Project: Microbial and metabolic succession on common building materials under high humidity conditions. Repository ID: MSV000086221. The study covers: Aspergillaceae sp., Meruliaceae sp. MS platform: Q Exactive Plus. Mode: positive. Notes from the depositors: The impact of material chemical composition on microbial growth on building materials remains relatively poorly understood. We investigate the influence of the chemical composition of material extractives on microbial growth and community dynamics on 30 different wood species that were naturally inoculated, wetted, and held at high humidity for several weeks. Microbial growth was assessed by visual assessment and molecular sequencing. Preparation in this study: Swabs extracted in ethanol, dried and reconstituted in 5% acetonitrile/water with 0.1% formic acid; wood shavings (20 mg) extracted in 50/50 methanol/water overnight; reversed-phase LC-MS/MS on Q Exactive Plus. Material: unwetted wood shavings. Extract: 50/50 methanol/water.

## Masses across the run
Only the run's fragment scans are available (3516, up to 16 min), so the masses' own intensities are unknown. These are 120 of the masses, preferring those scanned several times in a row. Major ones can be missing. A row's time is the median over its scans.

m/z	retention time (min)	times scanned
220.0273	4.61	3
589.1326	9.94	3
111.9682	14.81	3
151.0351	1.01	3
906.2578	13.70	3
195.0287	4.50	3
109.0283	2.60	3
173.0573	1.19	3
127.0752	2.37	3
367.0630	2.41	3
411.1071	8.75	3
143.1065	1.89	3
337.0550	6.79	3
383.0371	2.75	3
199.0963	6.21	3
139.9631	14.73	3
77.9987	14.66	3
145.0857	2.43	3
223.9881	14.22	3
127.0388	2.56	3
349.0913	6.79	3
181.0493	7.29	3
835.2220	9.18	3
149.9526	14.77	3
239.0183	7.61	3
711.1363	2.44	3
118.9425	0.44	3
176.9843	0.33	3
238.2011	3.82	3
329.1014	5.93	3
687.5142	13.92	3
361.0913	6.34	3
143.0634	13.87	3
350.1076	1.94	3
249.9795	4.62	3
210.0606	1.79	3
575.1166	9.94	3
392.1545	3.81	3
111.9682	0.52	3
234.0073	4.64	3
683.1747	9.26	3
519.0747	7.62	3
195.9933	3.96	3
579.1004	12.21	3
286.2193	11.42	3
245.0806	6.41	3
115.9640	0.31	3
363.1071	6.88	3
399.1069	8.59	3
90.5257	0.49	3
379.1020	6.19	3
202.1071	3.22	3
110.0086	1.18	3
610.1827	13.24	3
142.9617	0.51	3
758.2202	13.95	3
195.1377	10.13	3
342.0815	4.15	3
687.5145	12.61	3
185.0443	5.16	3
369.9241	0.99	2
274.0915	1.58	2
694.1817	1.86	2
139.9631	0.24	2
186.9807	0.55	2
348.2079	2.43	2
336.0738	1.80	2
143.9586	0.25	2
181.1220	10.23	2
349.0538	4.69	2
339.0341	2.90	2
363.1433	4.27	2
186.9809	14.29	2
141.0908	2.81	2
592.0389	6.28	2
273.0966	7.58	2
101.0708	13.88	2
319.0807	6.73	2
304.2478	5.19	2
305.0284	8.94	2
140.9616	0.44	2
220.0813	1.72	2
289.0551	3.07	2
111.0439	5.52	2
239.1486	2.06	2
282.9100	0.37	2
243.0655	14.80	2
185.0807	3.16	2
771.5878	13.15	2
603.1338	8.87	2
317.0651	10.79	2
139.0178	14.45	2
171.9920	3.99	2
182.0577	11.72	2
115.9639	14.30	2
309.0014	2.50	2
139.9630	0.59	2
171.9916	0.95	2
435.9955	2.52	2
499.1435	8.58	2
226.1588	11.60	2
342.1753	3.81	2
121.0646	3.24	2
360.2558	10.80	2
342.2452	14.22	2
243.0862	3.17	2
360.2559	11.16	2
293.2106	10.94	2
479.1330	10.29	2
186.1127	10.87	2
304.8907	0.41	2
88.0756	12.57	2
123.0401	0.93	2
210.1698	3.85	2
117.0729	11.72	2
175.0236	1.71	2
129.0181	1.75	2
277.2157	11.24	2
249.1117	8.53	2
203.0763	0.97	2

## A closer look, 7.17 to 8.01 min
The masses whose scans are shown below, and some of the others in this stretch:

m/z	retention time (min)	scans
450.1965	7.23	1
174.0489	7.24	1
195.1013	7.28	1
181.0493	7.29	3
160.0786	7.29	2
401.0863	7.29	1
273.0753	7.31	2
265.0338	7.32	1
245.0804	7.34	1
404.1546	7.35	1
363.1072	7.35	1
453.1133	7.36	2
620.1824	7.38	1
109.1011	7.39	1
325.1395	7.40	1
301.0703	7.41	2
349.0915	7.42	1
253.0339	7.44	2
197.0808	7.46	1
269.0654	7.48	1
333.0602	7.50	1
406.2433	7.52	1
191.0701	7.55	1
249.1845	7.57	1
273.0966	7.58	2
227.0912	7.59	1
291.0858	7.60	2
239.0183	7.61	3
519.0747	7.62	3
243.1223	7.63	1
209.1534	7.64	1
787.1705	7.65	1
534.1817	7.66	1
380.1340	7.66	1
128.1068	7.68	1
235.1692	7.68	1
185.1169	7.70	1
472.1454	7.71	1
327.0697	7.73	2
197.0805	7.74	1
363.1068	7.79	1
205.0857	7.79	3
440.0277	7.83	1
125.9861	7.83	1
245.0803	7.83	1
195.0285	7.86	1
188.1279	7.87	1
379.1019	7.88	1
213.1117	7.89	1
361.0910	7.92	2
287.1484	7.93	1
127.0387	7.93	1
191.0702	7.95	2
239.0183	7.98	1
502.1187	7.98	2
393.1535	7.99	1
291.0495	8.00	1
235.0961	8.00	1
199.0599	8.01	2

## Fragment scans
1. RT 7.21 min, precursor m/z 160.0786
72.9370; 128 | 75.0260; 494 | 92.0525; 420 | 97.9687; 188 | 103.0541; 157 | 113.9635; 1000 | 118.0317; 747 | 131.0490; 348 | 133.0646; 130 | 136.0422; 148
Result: Mass differences fit C3H6 to 118.0317. No confident formula. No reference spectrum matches.

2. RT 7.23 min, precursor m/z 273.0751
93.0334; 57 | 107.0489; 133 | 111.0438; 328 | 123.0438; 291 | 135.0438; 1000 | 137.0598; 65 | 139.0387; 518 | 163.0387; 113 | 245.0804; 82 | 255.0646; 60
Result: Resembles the [M+H]+ spectrum of Dihydrodaidzein (O=C1c2ccc(O)cc2OCC1c1ccc(O)cc1, m/z 257.0808); the precursor differs by +O. So [M+H]+ of C15H12O5. Probably an extra oxygen (hydroxylated or oxidized form); the site is not known. The link is tentative.
Annotated peaks:
  255.0646 C15H11O4+ loss of H2O
  245.0804 C14H13O4+ loss of CO
  163.0387 C9H7O3+
  139.0387 C7H7O3+
  137.0598 C8H9O2+
  135.0438 C8H7O2+
  123.0438 C7H7O2+
  111.0438 C6H7O2+
  107.0489 C7H7O+
  93.0334 C6H5O+

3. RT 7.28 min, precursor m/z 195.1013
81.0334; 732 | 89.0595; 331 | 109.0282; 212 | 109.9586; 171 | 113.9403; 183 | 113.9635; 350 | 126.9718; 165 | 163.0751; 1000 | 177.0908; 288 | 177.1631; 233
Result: C11H15O3+; most likely C11H14O3 as [M+H]+. No structure assigned. Confidence 0.90.
Annotated peaks:
  177.0908 C11H13O2+ loss of H2O
  163.0751 C10H11O2+ loss of CH4O
  109.0282 C6H5O2+ loss of C5H10O
  81.0334 C5H5O+

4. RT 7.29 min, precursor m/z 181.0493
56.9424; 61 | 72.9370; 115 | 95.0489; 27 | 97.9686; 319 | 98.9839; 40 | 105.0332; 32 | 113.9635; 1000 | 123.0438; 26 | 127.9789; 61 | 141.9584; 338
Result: Ion formula C9H9O4+; adduct and structure open. This scan alone may not settle the call. Some main peaks are unassigned, so the spectrum may be mixed.

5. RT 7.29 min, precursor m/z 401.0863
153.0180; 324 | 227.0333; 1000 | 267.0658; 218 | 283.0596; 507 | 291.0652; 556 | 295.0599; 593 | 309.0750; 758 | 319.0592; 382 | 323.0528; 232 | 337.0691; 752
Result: Ion formula C20H17O9+; adduct and structure open. Confidence 0.99.
Annotated peaks:
  337.0691 C19H13O6+ loss of CH2O2 + H2O
  319.0592 C19H11O5+
  309.0750 C18H13O5+ loss of C2H4O4
  295.0599 C17H11O5+
  291.0652 C18H11O4+
  283.0596 C16H11O5+
  267.0658 C16H11O4+
  227.0333 C13H7O4+
  153.0180 C7H5O4+

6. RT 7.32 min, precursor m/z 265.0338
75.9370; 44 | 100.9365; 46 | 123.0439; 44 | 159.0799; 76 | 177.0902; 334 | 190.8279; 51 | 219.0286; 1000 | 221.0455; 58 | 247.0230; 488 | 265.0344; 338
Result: Ion formula C12H9O7+; adduct and structure open. Confidence 0.92.
Annotated peaks:
  265.0344 C12H9O7+ precursor
  247.0230 C12H7O6+ loss of H2O
  219.0286 C11H7O5+ loss of CH2O2

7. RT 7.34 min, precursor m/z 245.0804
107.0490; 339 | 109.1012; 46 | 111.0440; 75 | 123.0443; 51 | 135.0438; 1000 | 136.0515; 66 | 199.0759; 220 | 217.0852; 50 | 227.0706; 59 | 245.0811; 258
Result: C14H12O4, seen as [M+H]+. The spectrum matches piceatannol, Oc1cc(O)cc(C=Cc2ccc(O)c(O)c2)c1 (MSI level 2). Class: Phenylpropanoids and polyketides / Stilbenes.
Annotated peaks:
  245.0811 C14H13O4+ precursor
  227.0706 C14H11O3+ loss of H2O
  217.0852 C13H13O3+ loss of CO
  199.0759 C13H11O2+ loss of CH2O2
  135.0438 C8H7O2+
  123.0443 C7H7O2+
  111.0440 C6H7O2+
  107.0490 C7H7O+

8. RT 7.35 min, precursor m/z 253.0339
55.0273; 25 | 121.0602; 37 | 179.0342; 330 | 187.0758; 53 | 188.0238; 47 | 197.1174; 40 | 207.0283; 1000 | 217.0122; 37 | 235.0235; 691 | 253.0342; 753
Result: C11H9O7+; most likely C11H8O7 as [M+H]+. No structure assigned. Confidence 0.95.
Annotated peaks:
  253.0342 C11H9O7+ precursor
  235.0235 C11H7O6+ loss of H2O
  207.0283 C10H7O5+ loss of CH2O2
  179.0342 C9H7O4+ loss of C2H2O3

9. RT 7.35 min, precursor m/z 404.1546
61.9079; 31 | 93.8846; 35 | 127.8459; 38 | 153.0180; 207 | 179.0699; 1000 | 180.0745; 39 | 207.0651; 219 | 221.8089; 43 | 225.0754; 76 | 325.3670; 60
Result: Ion formula C17H26NO10+; adduct and structure open. Confidence 0.96.
Annotated peaks:
  225.0754 C11H13O5+
  207.0651 C11H11O4+
  179.0699 C10H11O3+
  153.0180 C7H5O4+
Ranked candidates for C17H22O10 [M+NH4]+:
  0.20 CC(CC(=O)O)C(=O)c1cccc(OC2OC(CO)C(O)C(O)C2O)c1O
  0.80 something else

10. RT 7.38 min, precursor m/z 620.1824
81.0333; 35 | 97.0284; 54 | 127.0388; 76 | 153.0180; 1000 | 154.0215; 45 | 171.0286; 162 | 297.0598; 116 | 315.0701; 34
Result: C25H34NO17+; most likely C25H30O17 as [M+NH4]+. No structure assigned. Confidence 0.79.
Annotated peaks:
  297.0598 C13H13O8+
  171.0286 C7H7O5+
  153.0180 C7H5O4+
  127.0388 C6H7O3+
  97.0284 C5H5O2+

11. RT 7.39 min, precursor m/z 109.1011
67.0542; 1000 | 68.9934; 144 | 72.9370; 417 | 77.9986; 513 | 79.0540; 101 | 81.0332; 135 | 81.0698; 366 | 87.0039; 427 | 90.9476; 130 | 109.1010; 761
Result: Ion formula probably C8H13+. Possibly formed in the source.

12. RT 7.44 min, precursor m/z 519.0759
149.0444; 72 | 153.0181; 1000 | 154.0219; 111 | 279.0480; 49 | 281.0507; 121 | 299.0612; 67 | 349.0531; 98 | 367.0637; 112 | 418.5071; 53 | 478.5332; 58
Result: C21H20NaO14+; most likely C21H20O14 as [M+Na]+. No structure assigned. Confidence 0.95.
Annotated peaks:
  349.0531 C14H14NaO9+
  299.0612 C9H15O11+
  281.0507 C9H13O10+
  279.0480 C11H12NaO7+
  153.0181 C7H5O4+
  149.0444 C5H9O5+
Ranked candidates for C21H20O14 [M+Na]+:
  0.06 3,4-di-O-galloylquinic acid, O=C(OC1CC(O)(C(=O)O)CC(O)C1OC(=O)c1cc(O)c(O)c(O)c1)c1cc(O)c(O)c(O)c1
  0.04 O=C(OC1CC(O)(C(=O)O)CC(OC(=O)c2cc(O)c(O)c(O)c2)C1O)c1cc(O)c(O)c(O)c1
  0.90 something else

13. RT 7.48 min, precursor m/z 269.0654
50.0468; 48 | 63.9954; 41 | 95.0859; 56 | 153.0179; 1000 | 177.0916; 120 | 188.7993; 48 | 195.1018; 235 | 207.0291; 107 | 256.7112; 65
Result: Ion formula probably C12H13O7+. Another ion of the same compound would help confirm this. Confidence 0.68.
Annotated peaks:
  207.0291 C10H7O5+ loss of C2H6O2
  153.0179 C7H5O4+

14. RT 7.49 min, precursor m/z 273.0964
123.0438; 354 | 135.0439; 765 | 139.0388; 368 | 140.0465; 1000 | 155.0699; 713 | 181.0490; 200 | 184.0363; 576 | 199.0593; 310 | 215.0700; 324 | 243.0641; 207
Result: C12H17O7+; most likely C12H16O7 as [M+H]+. No structure assigned. Confidence 0.94.
Annotated peaks:
  199.0593 C9H11O5+ loss of C3H6O2
  184.0363 C8H8O5+•
  181.0490 C9H9O4+ loss of C3H8O3
  155.0699 C8H11O3+
  140.0465 C7H8O3+•
  139.0388 C7H7O3+
  135.0439 C8H7O2+
  123.0438 C7H7O2+
Ranked candidates for C12H16O7 [M+H]+:
  0.13 COc1cc(C(=O)O)cc(OC)c1OCC(O)CO (in silico)
  0.10 2,3-dihydroxypropyl 4-hydroxy-3,5-dimethoxybenzoate, COc1cc(C(=O)OCC(O)CO)cc(OC)c1O
  0.10 COc1cc(C(=O)OC(CO)CO)cc(OC)c1O
  0.03 COc1cc(C(=O)O)cc(OC)c1OC(CO)CO (in silico)
  0.64 something else

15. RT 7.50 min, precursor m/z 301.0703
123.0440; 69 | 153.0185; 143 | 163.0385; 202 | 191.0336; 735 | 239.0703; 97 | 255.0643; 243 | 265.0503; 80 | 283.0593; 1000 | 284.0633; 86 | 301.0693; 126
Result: Ion formula C16H13O6+; adduct and structure open. Confidence 1.00.
Annotated peaks:
  301.0693 C16H13O6+ precursor
  283.0593 C16H11O5+ loss of H2O
  265.0503 C16H9O4+ loss of 2 H2O
  255.0643 C15H11O4+ loss of CH2O2
  239.0703 C15H11O3+ loss of CH2O3
  191.0336 C10H7O4+
  163.0385 C9H7O3+
  153.0185 C7H5O4+
  123.0440 C7H7O2+

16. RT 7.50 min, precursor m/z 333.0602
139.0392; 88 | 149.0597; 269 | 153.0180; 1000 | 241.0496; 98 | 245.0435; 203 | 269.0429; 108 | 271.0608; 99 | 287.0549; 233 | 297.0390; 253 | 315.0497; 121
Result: Ion formula C16H13O8+; adduct and structure open. Confidence 1.00.
Annotated peaks:
  315.0497 C16H11O7+ loss of H2O
  297.0390 C16H9O6+ loss of 2 H2O
  287.0549 C15H11O6+ loss of CH2O2
  271.0608 C15H11O5+ loss of CH2O3
  269.0429 C15H9O5+ loss of CH2O2 + H2O
  245.0435 C13H9O5+ loss of C3H4O3
  241.0496 C14H9O4+ loss of C2H4O4
  153.0180 C7H5O4+
  149.0597 C9H9O2+
  139.0392 C7H7O3+

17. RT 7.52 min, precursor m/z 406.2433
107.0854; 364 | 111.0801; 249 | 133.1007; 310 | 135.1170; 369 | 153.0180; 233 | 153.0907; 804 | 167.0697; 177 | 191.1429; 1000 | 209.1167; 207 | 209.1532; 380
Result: C19H36NO8+; most likely C19H32O8 as [M+NH4]+. No structure assigned. Confidence 0.95.
Annotated peaks:
  209.1532 C13H21O2+
  209.1167 C12H17O3+
  191.1429 C13H19O+
  167.0697 C9H11O3+
  153.0907 C9H13O2+
  153.0180 C7H5O4+
  135.1170 C10H15+
  133.1007 C10H13+
  111.0801 C7H11O+
  107.0854 C8H11+

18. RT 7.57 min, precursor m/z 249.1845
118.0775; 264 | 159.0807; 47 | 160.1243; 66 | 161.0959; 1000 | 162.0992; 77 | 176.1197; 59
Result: Ion formula C16H25O2+; adduct and structure open. Possibly formed in the source. Confidence 0.98.
Annotated peaks:
  161.0959 C11H13O+ loss of C5H12O
  118.0775 C9H10+•

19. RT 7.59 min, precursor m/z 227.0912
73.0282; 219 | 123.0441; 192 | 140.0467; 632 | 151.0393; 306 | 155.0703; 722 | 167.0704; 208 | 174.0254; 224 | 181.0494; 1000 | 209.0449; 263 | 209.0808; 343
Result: C11H15O5+; most likely C11H14O5 as [M+H]+. No structure assigned. Confidence 0.92. Class: Organooxygen compounds.
Annotated peaks:
  209.0808 C11H13O4+ loss of H2O
  181.0494 C9H9O4+ loss of C2H6O
  167.0704 C9H11O3+ loss of C2H4O2
  155.0703 C8H11O3+ loss of C3H4O2
  151.0393 C8H7O3+ loss of C3H8O2
  140.0467 C7H8O3+•
  123.0441 C7H7O2+
  73.0282 C3H5O2+
Ranked candidates for C11H14O5 [M+H]+:
  0.18 COc1cc(C(=O)CCO)cc(OC)c1O
  0.82 something else

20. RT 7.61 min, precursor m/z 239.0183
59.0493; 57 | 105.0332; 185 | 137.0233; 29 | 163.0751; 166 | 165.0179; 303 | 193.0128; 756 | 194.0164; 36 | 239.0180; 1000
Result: Ion formula C10H7O7+; adduct and structure open. Confidence 0.97.
Annotated peaks:
  239.0180 C10H7O7+ precursor
  193.0128 C9H5O5+ loss of CH2O2
  165.0179 C8H5O4+ loss of C2H2O3
  105.0332 C7H5O+

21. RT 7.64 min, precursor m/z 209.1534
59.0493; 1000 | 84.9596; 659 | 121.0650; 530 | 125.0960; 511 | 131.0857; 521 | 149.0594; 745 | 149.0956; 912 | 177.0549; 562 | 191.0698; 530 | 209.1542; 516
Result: Ion formula C13H21O2+; adduct and structure open. Confidence 0.99.
Annotated peaks:
  209.1542 C13H21O2+ precursor
  149.0956 C10H13O+ loss of C3H8O
  131.0857 C10H11+
  125.0960 C8H13O+ loss of C5H8O
  121.0650 C8H9O+ loss of C5H12O
  59.0493 C3H7O+

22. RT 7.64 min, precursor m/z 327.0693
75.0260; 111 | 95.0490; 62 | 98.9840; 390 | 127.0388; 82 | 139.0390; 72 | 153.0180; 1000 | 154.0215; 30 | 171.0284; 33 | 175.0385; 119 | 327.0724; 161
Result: Ion formula C14H15O9+; adduct and structure open. Confidence 0.94.
Annotated peaks:
  327.0724 C14H15O9+ precursor
  175.0385 C10H7O3+
  153.0180 C7H5O4+
  139.0390 C7H7O3+
  127.0388 C6H7O3+
  95.0490 C6H7O+

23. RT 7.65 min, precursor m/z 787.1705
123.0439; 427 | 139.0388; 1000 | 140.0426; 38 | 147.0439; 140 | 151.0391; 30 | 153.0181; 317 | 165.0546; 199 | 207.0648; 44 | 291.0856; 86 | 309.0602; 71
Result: Ion formula probably C36H35O20+. Confidence 0.81.
Annotated peaks:
  309.0602 C14H13O8+
  291.0856 C15H15O6+
  207.0648 C11H11O4+
  165.0546 C9H9O3+
  153.0181 C7H5O4+
  147.0439 C9H7O2+
  139.0388 C7H7O3+
  123.0439 C7H7O2+

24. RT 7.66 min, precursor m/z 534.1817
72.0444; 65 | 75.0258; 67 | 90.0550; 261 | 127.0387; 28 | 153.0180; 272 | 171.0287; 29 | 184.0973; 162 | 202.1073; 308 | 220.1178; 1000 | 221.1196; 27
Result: Ion formula C22H32NO14+; adduct and structure open. Confidence 0.99.
Annotated peaks:
  220.1178 C9H18NO5+
  202.1073 C9H16NO4+
  184.0973 C9H14NO3+
  153.0180 C7H5O4+
  90.0550 C3H8NO2+
  72.0444 C3H6NO+

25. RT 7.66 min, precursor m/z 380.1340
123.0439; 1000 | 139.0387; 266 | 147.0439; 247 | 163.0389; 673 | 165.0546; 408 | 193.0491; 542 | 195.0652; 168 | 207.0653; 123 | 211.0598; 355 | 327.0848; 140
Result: C18H22NO8+; most likely C18H18O8 as [M+NH4]+. No structure assigned. Confidence 0.99. Class: Flavonoids.
Annotated peaks:
  327.0848 C18H15O6+ loss of 2 H2O + NH3
  211.0598 C10H11O5+
  207.0653 C11H11O4+
  195.0652 C10H11O4+
  193.0491 C10H9O4+
  165.0546 C9H9O3+
  163.0389 C9H7O3+
  147.0439 C9H7O2+
  139.0387 C7H7O3+
  123.0439 C7H7O2+

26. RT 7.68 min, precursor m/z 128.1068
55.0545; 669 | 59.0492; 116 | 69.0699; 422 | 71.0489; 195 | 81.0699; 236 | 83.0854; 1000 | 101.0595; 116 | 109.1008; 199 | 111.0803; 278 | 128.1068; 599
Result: Ion formula C7H14NO+; adduct and structure open. Confidence 0.99.
Annotated peaks:
  128.1068 C7H14NO+ precursor
  111.0803 C7H11O+ loss of NH3
  83.0854 C6H11+ loss of CH3NO
  81.0699 C6H9+ loss of CH5NO
  71.0489 C4H7O+ loss of C3H7N
  69.0699 C5H9+ loss of C2H5NO
  59.0492 C3H7O+ loss of C4H7N
  55.0545 C4H7+ loss of C3H7NO

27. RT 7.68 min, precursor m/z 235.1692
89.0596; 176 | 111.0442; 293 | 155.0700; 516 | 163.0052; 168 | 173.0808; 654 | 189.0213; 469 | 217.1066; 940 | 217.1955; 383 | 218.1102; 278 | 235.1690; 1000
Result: Ion formula probably C15H23O2+. Some main peaks are unassigned, so the spectrum may be mixed.

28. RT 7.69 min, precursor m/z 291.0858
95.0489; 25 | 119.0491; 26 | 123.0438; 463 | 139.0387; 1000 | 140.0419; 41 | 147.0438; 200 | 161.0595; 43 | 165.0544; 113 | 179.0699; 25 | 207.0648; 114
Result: [M+H]+ of epicatechin (C15H14O6); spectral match. Oc1cc(O)c2c(c1)OC(c1ccc(O)c(O)c1)C(O)C2 Could also be 3`,4,4`,5,7-Pentahydroxyflavan (Oc1cc(O)c2c(c1)OC(c1ccc(O)c(O)c1)CC2O). (Phenylpropanoids and polyketides / Flavonoids).
Annotated peaks:
  207.0648 C11H11O4+ loss of C4H4O2
  179.0699 C10H11O3+
  165.0544 C9H9O3+
  161.0595 C10H9O2+
  147.0438 C9H7O2+
  139.0387 C7H7O3+
  123.0438 C7H7O2+
  119.0491 C8H7O+
  95.0489 C6H7O+

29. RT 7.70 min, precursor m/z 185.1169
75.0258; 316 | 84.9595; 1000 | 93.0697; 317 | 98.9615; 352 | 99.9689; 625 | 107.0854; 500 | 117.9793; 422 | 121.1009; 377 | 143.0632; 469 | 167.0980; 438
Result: Ion formula C10H17O3+; adduct and structure open. Another ion of the same compound would help confirm this. Some main peaks are unassigned, so the spectrum may be mixed.

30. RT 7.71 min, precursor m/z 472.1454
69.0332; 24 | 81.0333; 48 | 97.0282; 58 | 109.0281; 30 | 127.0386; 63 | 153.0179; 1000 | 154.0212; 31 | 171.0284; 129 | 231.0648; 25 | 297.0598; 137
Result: C20H26NO12+; most likely C20H22O12 as [M+NH4]+. No structure assigned. Confidence 0.99. Class: Organooxygen compounds.
Annotated peaks:
  297.0598 C13H13O8+
  171.0284 C7H7O5+
  153.0179 C7H5O4+
  127.0386 C6H7O3+
  97.0282 C5H5O2+
  81.0333 C5H5O+
Ranked candidates for C20H22O12 [M+NH4]+:
  0.19 COc1cc(OC2OC(COC(=O)c3cc(O)c(O)c(O)c3)C(O)C(O)C2O)ccc1O
  0.81 something else

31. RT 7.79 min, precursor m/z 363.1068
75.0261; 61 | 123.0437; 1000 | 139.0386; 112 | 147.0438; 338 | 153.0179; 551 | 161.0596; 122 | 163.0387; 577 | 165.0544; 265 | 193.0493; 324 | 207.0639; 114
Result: C18H19O8+; most likely C18H18O8 as [M+H]+. No structure assigned. Confidence 0.93.
Annotated peaks:
  207.0639 C11H11O4+
  193.0493 C10H9O4+
  165.0544 C9H9O3+
  163.0387 C9H7O3+
  161.0596 C10H9O2+
  153.0179 C7H5O4+
  147.0438 C9H7O2+
  139.0386 C7H7O3+
  123.0437 C7H7O2+
Ranked candidates for C18H18O8 [M+H]+:
  0.09 O=C(O)CCc1c(O)cc(O)c2c1OC(c1ccc(O)c(O)c1)C(O)C2 (in silico)
  0.06 COC(=O)Cc1c(O)cc(O)c2c1OC(c1ccc(O)c(O)c1)C(O)C2
  0.85 something else

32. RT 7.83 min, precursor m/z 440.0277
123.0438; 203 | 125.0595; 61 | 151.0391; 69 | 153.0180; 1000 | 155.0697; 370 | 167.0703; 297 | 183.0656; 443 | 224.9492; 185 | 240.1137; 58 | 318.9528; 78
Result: Low-mass fragments fit 125.0595 C7H9O2+, 123.0438 C7H7O2+. Ranked ion formulas (unconfirmed): C19H16Cl2NO7+, score 0.10. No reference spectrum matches.

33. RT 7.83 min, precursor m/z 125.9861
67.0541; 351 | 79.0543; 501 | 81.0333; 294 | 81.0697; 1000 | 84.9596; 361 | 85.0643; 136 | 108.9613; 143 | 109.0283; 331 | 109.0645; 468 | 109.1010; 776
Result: No confident formula. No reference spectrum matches.

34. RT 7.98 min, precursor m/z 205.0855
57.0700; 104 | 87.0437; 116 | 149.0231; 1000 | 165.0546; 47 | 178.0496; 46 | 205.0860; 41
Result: Ion formula C12H13O3+; adduct and structure open. Confidence 1.00.
Annotated peaks:
  205.0860 C12H13O3+ precursor
  165.0546 C9H9O3+ loss of C3H4
  149.0231 C8H5O3+ loss of C4H8
  87.0437 C4H7O2+
  57.0700 C4H9+

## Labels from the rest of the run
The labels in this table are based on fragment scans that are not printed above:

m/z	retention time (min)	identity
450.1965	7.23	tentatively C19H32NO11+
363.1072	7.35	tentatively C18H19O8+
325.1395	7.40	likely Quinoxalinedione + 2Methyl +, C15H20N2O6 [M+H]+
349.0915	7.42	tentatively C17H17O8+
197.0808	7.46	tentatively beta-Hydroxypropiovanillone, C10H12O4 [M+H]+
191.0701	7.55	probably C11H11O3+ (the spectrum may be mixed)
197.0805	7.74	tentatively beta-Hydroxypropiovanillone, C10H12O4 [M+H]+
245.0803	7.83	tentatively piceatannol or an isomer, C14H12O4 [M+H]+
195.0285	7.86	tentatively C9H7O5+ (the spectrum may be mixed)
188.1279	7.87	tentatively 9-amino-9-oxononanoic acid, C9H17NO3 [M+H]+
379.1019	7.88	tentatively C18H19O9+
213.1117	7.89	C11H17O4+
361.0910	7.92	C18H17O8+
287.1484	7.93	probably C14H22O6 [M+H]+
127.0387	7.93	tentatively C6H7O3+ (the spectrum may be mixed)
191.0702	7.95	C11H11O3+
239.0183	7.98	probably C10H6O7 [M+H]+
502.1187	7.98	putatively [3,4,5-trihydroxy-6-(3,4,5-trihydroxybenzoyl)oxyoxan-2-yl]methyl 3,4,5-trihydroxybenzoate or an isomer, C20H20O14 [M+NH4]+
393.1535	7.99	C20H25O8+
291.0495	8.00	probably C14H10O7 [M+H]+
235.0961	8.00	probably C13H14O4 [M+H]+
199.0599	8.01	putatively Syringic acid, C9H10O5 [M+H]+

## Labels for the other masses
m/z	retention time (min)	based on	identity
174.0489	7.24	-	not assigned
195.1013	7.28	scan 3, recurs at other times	probably C11H14O3 [M+H]+ (perhaps background, or a peak's tail)
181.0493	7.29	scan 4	probably C9H9O4+ (the spectrum may be mixed)
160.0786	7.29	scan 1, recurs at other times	not assigned (perhaps background, or a peak's tail)
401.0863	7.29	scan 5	C20H17O9+
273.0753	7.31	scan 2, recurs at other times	probably C15H12O5 [M+H]+ (perhaps background, or a peak's tail)
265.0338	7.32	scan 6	C12H9O7+
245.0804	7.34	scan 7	putatively piceatannol, C14H12O4 [M+H]+
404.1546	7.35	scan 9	C17H26NO10+
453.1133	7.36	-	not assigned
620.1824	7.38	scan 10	probably C25H30O17 [M+NH4]+
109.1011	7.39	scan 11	tentatively C8H13+
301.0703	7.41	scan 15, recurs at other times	C16H13O6+ (perhaps background, or a peak's tail)
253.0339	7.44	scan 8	probably C11H8O7 [M+H]+
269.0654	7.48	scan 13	tentatively C12H13O7+
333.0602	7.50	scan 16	C16H13O8+
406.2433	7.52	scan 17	probably C19H32O8 [M+NH4]+
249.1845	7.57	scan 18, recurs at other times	C16H25O2+ (perhaps background, or a peak's tail)
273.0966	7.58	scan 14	probably C12H16O7 [M+H]+
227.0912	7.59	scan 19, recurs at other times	probably C11H14O5 [M+H]+ (perhaps background, or a peak's tail)
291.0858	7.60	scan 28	putatively epicatechin or an isomer, C15H14O6 [M+H]+
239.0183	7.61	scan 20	C10H7O7+
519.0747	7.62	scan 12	probably C21H20O14 [M+Na]+
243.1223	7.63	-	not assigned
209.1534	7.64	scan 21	C13H21O2+
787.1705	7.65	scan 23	tentatively C36H35O20+
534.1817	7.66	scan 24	C22H32NO14+
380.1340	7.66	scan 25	probably C18H18O8 [M+NH4]+
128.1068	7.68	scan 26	C7H14NO+
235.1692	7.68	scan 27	tentatively C15H23O2+ (the spectrum may be mixed)
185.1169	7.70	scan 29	probably C10H17O3+ (the spectrum may be mixed)
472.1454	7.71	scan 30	probably C20H22O12 [M+NH4]+
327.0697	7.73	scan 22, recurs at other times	C14H15O9+ (perhaps background, or a peak's tail)
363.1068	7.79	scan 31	probably C18H18O8 [M+H]+
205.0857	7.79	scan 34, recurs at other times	C12H13O3+ (perhaps background, or a peak's tail)
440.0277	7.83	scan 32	not assigned
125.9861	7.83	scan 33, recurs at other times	not assigned (perhaps background, or a peak's tail)